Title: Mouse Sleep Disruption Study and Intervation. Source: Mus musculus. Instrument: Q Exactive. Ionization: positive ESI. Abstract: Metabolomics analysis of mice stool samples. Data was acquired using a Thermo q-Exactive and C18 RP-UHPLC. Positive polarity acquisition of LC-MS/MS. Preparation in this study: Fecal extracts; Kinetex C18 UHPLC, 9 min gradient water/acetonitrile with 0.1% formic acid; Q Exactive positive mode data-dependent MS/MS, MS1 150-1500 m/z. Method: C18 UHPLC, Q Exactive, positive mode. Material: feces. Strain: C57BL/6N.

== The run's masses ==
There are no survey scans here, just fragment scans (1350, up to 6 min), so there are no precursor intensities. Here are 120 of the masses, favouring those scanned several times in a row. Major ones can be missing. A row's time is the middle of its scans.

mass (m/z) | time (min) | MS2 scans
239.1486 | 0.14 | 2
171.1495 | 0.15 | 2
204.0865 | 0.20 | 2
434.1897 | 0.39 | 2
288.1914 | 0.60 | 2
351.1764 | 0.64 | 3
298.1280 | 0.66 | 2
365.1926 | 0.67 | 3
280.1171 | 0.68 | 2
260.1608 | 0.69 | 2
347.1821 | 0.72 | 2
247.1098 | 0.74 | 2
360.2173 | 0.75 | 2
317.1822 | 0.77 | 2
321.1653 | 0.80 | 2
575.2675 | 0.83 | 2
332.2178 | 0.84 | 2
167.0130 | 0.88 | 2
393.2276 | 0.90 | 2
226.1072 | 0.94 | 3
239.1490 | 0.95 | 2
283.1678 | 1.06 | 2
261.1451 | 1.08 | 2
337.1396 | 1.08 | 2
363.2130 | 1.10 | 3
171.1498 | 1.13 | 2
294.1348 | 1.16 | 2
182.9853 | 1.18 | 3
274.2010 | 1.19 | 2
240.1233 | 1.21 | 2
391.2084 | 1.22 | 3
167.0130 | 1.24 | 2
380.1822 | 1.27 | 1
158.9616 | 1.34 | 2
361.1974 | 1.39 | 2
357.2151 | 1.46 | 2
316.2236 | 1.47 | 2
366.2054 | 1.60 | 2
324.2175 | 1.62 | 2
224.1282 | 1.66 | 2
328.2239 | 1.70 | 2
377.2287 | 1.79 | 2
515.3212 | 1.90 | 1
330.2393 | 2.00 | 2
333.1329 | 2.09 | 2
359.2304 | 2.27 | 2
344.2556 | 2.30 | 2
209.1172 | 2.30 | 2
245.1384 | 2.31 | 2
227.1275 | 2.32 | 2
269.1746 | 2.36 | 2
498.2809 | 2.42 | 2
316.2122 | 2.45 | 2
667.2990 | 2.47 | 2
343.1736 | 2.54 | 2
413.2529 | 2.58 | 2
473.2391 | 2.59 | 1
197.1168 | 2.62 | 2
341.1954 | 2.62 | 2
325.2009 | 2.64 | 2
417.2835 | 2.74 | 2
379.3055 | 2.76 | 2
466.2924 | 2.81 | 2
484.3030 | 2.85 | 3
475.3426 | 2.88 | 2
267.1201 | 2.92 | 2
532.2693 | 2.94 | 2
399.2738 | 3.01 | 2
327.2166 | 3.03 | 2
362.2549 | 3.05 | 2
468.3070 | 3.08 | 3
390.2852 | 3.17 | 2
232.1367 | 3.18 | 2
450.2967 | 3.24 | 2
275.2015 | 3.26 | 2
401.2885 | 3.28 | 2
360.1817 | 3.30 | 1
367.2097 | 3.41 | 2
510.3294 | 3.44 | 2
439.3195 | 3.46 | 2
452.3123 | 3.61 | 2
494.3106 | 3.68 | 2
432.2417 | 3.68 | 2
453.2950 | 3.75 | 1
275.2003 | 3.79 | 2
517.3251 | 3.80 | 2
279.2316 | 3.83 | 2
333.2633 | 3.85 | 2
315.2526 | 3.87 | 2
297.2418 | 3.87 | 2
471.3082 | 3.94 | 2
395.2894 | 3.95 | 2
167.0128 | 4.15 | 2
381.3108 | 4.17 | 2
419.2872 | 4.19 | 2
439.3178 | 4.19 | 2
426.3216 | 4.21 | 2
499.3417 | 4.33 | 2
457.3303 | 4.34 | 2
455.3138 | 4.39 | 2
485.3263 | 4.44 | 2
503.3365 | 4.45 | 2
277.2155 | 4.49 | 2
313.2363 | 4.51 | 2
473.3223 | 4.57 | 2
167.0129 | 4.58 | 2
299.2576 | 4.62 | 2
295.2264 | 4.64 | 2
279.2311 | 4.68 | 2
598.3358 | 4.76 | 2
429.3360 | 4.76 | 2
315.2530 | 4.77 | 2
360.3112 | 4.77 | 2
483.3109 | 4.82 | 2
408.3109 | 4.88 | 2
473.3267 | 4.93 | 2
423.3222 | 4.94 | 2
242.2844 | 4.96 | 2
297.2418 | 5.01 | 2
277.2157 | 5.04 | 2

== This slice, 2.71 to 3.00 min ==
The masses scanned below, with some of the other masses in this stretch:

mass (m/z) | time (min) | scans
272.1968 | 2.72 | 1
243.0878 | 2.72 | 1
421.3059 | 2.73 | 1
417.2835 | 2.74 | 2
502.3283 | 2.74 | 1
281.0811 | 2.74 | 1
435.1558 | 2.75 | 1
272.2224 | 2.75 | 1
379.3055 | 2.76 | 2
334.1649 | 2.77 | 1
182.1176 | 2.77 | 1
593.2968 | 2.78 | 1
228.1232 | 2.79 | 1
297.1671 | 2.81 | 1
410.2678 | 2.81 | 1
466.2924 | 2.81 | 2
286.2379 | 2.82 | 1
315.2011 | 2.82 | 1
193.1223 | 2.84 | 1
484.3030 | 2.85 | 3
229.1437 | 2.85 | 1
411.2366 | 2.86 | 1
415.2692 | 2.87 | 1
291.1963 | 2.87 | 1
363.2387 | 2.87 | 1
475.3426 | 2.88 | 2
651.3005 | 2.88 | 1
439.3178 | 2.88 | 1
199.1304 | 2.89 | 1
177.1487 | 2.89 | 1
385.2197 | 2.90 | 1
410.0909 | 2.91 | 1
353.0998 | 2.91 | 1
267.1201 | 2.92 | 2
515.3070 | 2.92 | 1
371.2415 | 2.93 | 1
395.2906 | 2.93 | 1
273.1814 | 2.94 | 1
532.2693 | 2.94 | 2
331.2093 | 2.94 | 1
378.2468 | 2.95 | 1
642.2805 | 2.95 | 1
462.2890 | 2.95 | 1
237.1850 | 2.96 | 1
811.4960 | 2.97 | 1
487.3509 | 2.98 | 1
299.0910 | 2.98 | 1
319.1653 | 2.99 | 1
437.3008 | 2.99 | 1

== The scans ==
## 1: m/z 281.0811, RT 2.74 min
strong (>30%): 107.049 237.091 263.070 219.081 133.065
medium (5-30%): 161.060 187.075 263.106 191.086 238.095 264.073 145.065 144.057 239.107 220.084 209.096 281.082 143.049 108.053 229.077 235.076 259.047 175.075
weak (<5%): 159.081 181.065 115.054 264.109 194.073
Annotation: Ion formula C17H13O4+; adduct and structure open.
Peak formulas, by exact mass: 107.049 = C7H7O+ loss of C10H6O3; 115.054 = C9H7+ loss of C8H6O4; 133.065 = C9H9O+ loss of C8H4O3; 143.049 = C10H7O+ loss of C7H6O3; 144.057 = C10H8O+•; 145.065 = C10H9O+ loss of C7H4O3; 161.060 = C10H9O2+ loss of C7H4O2; 181.065 = C13H9O+ loss of C4H4O3; 191.086 = C15H11+ loss of C2H2O4; 209.096 = C15H13O+ loss of C2O3; 219.081 = C16H11O+ loss of CH2O3; 235.076 = C16H11O2+ loss of CH2O2; 237.091 = C16H13O2+ loss of CO2; 263.070 = C17H11O3+ loss of H2O; 281.082 = C17H13O4+ (precursor)

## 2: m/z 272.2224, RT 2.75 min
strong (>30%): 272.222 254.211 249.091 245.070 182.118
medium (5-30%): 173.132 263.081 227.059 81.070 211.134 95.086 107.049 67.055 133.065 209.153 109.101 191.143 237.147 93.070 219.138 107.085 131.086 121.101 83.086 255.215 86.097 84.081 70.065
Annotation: Ion formula C15H30NO3+; adduct and structure open.
Peak formulas, by exact mass: 67.055 = C5H7+; 70.065 = C4H8N+; 81.070 = C6H9+ loss of C9H21NO3; 83.086 = C6H11+ loss of C9H19NO3; 84.081 = C5H10N+ loss of C10H20O3; 86.097 = C5H12N+ loss of C10H18O3; 93.070 = C7H9+; 95.086 = C7H11+ loss of C8H19NO3; 107.049 = C7H7O+; 107.085 = C8H11+; 109.101 = C8H13+ loss of C7H17NO3; 131.086 = C10H11+; 133.065 = C9H9O+; 173.132 = C13H17+; 191.143 = C13H19O+; 209.153 = C13H21O2+; 254.211 = C15H28NO2+ loss of H2O; 272.222 = C15H30NO3+ (precursor)

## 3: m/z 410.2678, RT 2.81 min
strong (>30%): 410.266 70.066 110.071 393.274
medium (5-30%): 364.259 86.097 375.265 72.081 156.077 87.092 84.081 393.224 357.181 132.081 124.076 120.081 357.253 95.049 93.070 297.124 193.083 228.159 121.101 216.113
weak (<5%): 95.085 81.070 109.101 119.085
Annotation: Low-mass fragments fit 132.081 C9H10N+, 120.081 C8H10N+, 119.085 C9H11+, 109.101 C8H13+, 95.085 C7H11+, 93.070 C7H9+, 87.092 C4H11N2+, 86.097 C5H12N+, 84.081 C5H10N+, 81.070 C6H9+, 72.081 C4H10N+, 70.066 C4H8N+.

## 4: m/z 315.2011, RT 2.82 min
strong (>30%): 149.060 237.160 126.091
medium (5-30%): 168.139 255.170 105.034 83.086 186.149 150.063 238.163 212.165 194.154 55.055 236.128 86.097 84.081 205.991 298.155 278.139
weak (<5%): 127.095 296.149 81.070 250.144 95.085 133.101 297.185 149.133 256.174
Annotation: Low-mass fragments fit 86.097 C5H12N+, 84.081 C5H10N+, 83.086 C6H11+, 55.055 C4H7+.

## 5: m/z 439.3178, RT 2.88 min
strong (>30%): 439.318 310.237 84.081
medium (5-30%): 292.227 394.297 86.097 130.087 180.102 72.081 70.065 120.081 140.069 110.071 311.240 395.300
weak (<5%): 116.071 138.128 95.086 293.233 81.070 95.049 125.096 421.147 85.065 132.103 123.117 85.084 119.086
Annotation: Losses from the precursor: CH3NO to 394.297. Low-mass fragments fit 138.128 C9H16N+, 120.081 C8H10N+, 116.071 C5H10NO2+, 95.086 C7H11+, 86.097 C5H12N+, 84.081 C5H10N+, 72.081 C4H10N+, 70.065 C4H8N+. Candidate ion formulas, none certain: C24H43N2O5+ 0.26.

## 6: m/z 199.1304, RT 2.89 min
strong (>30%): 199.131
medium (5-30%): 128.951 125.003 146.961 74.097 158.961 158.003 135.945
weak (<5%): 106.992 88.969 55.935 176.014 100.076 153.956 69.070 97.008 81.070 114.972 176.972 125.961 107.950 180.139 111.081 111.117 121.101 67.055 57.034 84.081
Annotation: Ion formula probably C9H20NaO3+. Another ion of the same compound would help confirm this.

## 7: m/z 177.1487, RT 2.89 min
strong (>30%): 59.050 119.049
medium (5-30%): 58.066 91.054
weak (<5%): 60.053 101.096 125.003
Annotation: Ion C9H21O3+, likely [M+H]+ of C9H20O3; structure open.
Peak formulas, by exact mass: 59.050 = C3H7O+ loss of C6H14O2
Structure candidates for C9H20O3 [M+H]+, most likely first: 1-(1-propoxypropan-2-yloxy)propan-2-ol, CCCOCC(C)OCC(C)O: 0.21; not listed: 0.79

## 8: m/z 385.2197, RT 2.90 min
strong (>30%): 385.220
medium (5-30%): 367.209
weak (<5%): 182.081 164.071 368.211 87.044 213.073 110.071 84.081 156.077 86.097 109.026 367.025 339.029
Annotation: Losses from the precursor: H2O to 367.209. Low-mass fragments fit 87.044 C4H7O2+, 86.097 C5H12N+, 84.081 C5H10N+.

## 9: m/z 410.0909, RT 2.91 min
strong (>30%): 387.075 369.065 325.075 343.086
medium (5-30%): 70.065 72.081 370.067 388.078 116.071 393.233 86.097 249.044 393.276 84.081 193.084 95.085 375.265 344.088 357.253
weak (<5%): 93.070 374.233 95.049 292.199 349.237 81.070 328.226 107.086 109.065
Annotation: Low-mass fragments fit 116.071 C5H10NO2+, 95.085 C7H11+, 86.097 C5H12N+, 84.081 C5H10N+, 72.081 C4H10N+, 70.065 C4H8N+.

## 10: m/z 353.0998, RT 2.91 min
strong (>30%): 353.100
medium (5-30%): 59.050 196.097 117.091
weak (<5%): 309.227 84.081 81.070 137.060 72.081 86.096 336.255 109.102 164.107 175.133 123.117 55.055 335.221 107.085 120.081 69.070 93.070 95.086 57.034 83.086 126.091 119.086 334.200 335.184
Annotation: Low-mass fragments fit 123.117 C9H15+, 120.081 C8H10N+, 119.086 C9H11+, 109.102 C8H13+, 107.085 C8H11+, 95.086 C7H11+, 93.070 C7H9+, 86.096 C5H12N+, 84.081 C5H10N+, 83.086 C6H11+, 81.070 C6H9+, 72.081 C4H10N+, 69.070 C5H9+, 59.050 C3H7O+, 57.034 C3H5O+, 55.055 C4H7+.

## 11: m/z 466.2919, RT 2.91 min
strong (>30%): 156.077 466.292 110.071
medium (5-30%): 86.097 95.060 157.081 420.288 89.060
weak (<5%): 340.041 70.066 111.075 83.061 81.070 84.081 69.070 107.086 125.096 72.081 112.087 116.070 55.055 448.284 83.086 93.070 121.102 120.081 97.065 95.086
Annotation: Ion formula probably C24H40N3O6+.
Peak formulas, by exact mass: 86.097 = C5H12N+; 95.060 = C5H7N2+; 110.071 = C5H8N3+; 156.077 = C6H10N3O2+; 420.288 = C23H38N3O4+ loss of CH2O2; 466.292 = C24H40N3O6+ (precursor)

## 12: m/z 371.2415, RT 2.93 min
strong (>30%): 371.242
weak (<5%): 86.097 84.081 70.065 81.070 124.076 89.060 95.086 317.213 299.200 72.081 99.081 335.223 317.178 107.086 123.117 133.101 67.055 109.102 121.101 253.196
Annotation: Low-mass fragments fit 133.101 C10H13+, 123.117 C9H15+, 109.102 C8H13+, 107.086 C8H11+, 99.081 C6H11O+, 95.086 C7H11+, 89.060 C4H9O2+, 86.097 C5H12N+, 84.081 C5H10N+, 81.070 C6H9+, 72.081 C4H10N+, 70.065 C4H8N+, 67.055 C5H7+.

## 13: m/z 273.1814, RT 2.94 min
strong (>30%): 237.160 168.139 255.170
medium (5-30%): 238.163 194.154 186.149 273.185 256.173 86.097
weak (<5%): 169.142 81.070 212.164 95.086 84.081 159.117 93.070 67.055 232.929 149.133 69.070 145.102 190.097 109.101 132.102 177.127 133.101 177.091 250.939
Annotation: Ion formula C13H25N2O4+; adduct and structure open. A better scan would help confirm this.
Peak formulas, by exact mass: 81.070 = C6H9+ loss of C7H16N2O4; 86.097 = C5H12N+ loss of C8H13NO4; 168.139 = C10H18NO+ loss of C3H7NO3; 186.149 = C10H20NO2+ loss of C3H5NO2; 194.154 = C12H20NO+ loss of CH5NO3; 212.164 = C12H22NO2+ loss of CH3NO2; 237.160 = C13H21N2O2+ loss of 2 H2O; 255.170 = C13H23N2O3+ loss of H2O

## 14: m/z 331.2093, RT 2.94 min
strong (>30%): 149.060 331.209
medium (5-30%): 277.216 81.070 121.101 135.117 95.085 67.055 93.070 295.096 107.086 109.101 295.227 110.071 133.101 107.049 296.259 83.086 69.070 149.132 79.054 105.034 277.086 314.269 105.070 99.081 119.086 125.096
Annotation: Ion formula probably C15H32NaO6+. Another ion of the same compound would help confirm this.

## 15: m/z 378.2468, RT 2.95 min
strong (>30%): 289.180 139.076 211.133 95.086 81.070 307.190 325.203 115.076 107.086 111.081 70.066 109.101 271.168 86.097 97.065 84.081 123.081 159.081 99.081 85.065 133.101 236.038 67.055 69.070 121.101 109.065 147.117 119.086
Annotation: Ion formula C18H36NO7+; adduct and structure open.
Peak formulas, by exact mass: 67.055 = C5H7+; 69.070 = C5H9+; 81.070 = C6H9+; 85.065 = C5H9O+; 95.086 = C7H11+; 97.065 = C6H9O+; 99.081 = C6H11O+; 107.086 = C8H11+; 109.065 = C7H9O+; 109.101 = C8H13+; 111.081 = C7H11O+; 115.076 = C6H11O2+; 119.086 = C9H11+; 123.081 = C8H11O+; 133.101 = C10H13+; 139.076 = C8H11O2+; 147.117 = C11H15+; 159.081 = C11H11O+; 289.180 = C18H25O3+; 307.190 = C18H27O4+; 325.203 = C18H29O5+ loss of 2 H2O + NH3

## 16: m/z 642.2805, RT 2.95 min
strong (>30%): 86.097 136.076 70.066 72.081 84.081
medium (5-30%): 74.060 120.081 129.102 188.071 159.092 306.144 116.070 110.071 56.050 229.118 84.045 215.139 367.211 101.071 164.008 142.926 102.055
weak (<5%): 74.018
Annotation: Ion C31H40N5O10+, likely [M+H]+ of C31H39N5O10; structure open.
Peak formulas, by exact mass: 56.050 = C3H6N+; 70.066 = C4H8N+; 72.081 = C4H10N+; 74.060 = C3H8NO+; 84.045 = C4H6NO+; 84.081 = C5H10N+; 86.097 = C5H12N+; 101.071 = C4H9N2O+; 102.055 = C4H8NO2+; 110.071 = C5H8N3+; 116.070 = C5H10NO2+; 120.081 = C8H10N+; 129.102 = C6H13N2O+; 136.076 = C8H10NO+; 159.092 = C10H11N2+; 188.071 = C11H10NO2+; 215.139 = C10H19N2O3+; 229.118 = C10H17N2O4+; 306.144 = C15H20N3O4+
Structure candidates for C31H39N5O10 [M+H]+, most likely first: CC(O)C(=O)NC(C(=O)NC(Cc1ccc(O)cc1)C(=O)NC(C(=O)NC(Cc1c[nH]c2ccccc12)C(=O)O)C(C)O)C(C)O (in silico): 0.10; not listed: 0.90

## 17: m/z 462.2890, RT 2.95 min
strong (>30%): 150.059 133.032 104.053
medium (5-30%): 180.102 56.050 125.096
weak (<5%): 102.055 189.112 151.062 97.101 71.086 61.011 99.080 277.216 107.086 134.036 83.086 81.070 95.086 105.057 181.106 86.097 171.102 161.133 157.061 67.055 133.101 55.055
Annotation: Ion formula probably C23H44NO6S+.
Peak formulas, by exact mass: 56.050 = C3H6N+; 97.101 = C7H13+; 102.055 = C4H8NO2+; 104.053 = C4H10NS+; 125.096 = C8H13O+; 133.032 = C5H9O2S+; 150.059 = C5H12NO2S+; 180.102 = C10H14NO2+; 189.112 = C9H17O4+

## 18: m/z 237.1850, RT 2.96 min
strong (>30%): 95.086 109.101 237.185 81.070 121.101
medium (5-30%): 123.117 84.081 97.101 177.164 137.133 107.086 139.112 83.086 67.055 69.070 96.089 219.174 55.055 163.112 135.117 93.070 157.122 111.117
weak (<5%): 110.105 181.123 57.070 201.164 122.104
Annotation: Losses from the precursor: C2H4O2 to 177.164. Low-mass fragments fit 137.133 C10H17+, 135.117 C10H15+, 123.117 C9H15+, 111.117 C8H15+, 109.101 C8H13+, 107.086 C8H11+, 97.101 C7H13+, 95.086 C7H11+, 93.070 C7H9+, 83.086 C6H11+, 81.070 C6H9+, 69.070 C5H9+, 67.055 C5H7+, 55.055 C4H7+.

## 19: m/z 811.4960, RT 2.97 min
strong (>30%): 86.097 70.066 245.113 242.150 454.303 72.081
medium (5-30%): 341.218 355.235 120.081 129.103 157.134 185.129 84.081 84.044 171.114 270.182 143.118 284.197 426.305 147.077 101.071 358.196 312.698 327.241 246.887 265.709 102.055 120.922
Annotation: Ion C38H67N8O11+, likely [M+H]+ of C38H66N8O11; structure open.
Peak formulas, by exact mass: 70.066 = C4H8N+; 72.081 = C4H10N+; 84.044 = C4H6NO+; 84.081 = C5H10N+; 86.097 = C5H12N+; 101.071 = C4H9N2O+; 102.055 = C4H8NO2+; 120.081 = C8H10N+; 129.103 = C6H13N2O+; 143.118 = C7H15N2O+; 147.077 = C5H11N2O3+; 157.134 = C8H17N2O+; 171.114 = C8H15N2O2+; 185.129 = C9H17N2O2+; 242.150 = C11H20N3O3+; 245.113 = C10H17N2O5+; 270.182 = C13H24N3O3+; 284.197 = C14H26N3O3+; 358.196 = C16H28N3O6+

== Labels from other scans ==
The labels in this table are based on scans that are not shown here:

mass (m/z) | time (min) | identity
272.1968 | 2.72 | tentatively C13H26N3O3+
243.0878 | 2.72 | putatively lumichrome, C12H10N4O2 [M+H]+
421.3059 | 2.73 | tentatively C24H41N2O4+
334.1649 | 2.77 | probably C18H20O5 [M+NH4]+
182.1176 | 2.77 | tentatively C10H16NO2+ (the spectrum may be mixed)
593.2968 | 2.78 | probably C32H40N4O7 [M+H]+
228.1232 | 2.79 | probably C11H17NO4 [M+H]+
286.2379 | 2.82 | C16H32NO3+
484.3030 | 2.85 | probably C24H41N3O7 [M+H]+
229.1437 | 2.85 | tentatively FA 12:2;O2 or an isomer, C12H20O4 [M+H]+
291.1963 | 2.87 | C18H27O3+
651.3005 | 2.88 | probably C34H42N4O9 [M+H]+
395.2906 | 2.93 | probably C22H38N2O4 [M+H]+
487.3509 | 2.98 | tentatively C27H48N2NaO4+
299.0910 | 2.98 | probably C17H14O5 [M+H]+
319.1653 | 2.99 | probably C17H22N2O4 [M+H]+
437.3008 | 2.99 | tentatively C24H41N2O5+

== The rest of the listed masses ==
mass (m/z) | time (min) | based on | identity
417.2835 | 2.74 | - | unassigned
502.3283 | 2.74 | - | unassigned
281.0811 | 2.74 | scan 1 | C17H13O4+
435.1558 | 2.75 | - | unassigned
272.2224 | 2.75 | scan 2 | C15H30NO3+
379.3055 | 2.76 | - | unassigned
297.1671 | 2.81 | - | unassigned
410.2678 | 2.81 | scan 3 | unassigned
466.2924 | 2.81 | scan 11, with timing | probably [M+H-H2O]+ of the molecule that gives 484.3030 (C24H41N3O7)
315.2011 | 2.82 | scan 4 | unassigned
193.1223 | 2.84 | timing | probably [M+H-2H2O]+ of the molecule that gives 229.1437 (tentatively FA 12:2;O2 or an isomer)
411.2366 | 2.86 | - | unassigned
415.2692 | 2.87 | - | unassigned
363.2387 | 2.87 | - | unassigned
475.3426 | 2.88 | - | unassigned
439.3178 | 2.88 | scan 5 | unassigned
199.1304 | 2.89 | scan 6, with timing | probably [M+Na]+ of the molecule that gives 177.1487 (C9H20O3)
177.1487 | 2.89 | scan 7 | probably C9H20O3 [M+H]+
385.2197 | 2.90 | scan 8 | unassigned
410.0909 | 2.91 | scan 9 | unassigned
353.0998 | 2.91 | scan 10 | unassigned
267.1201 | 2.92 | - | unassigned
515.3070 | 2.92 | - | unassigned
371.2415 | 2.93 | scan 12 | unassigned
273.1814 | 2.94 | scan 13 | probably C13H25N2O4+
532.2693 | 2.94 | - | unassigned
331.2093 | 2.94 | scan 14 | tentatively C15H32NaO6+
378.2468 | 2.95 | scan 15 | C18H36NO7+
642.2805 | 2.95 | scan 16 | probably C31H39N5O10 [M+H]+
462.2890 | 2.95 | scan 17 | tentatively C23H44NO6S+
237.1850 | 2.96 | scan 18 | unassigned
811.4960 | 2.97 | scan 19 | probably C38H66N8O11 [M+H]+

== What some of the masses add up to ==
- At 2.85 min, 2 masses probably come from one molecule, C24H41N3O7: 484.3030 [M+H]+ and 466.2924 [M+H-H2O]+.
- At 2.85 min, 2 masses probably come from one molecule, tentatively FA 12:2;O2 or an isomer (C12H20O4): 229.1437 [M+H]+ and 193.1223 [M+H-2H2O]+.
- At 2.89 min, 2 masses probably come from one molecule, C9H20O3: 177.1487 [M+H]+ and 199.1304 [M+Na]+.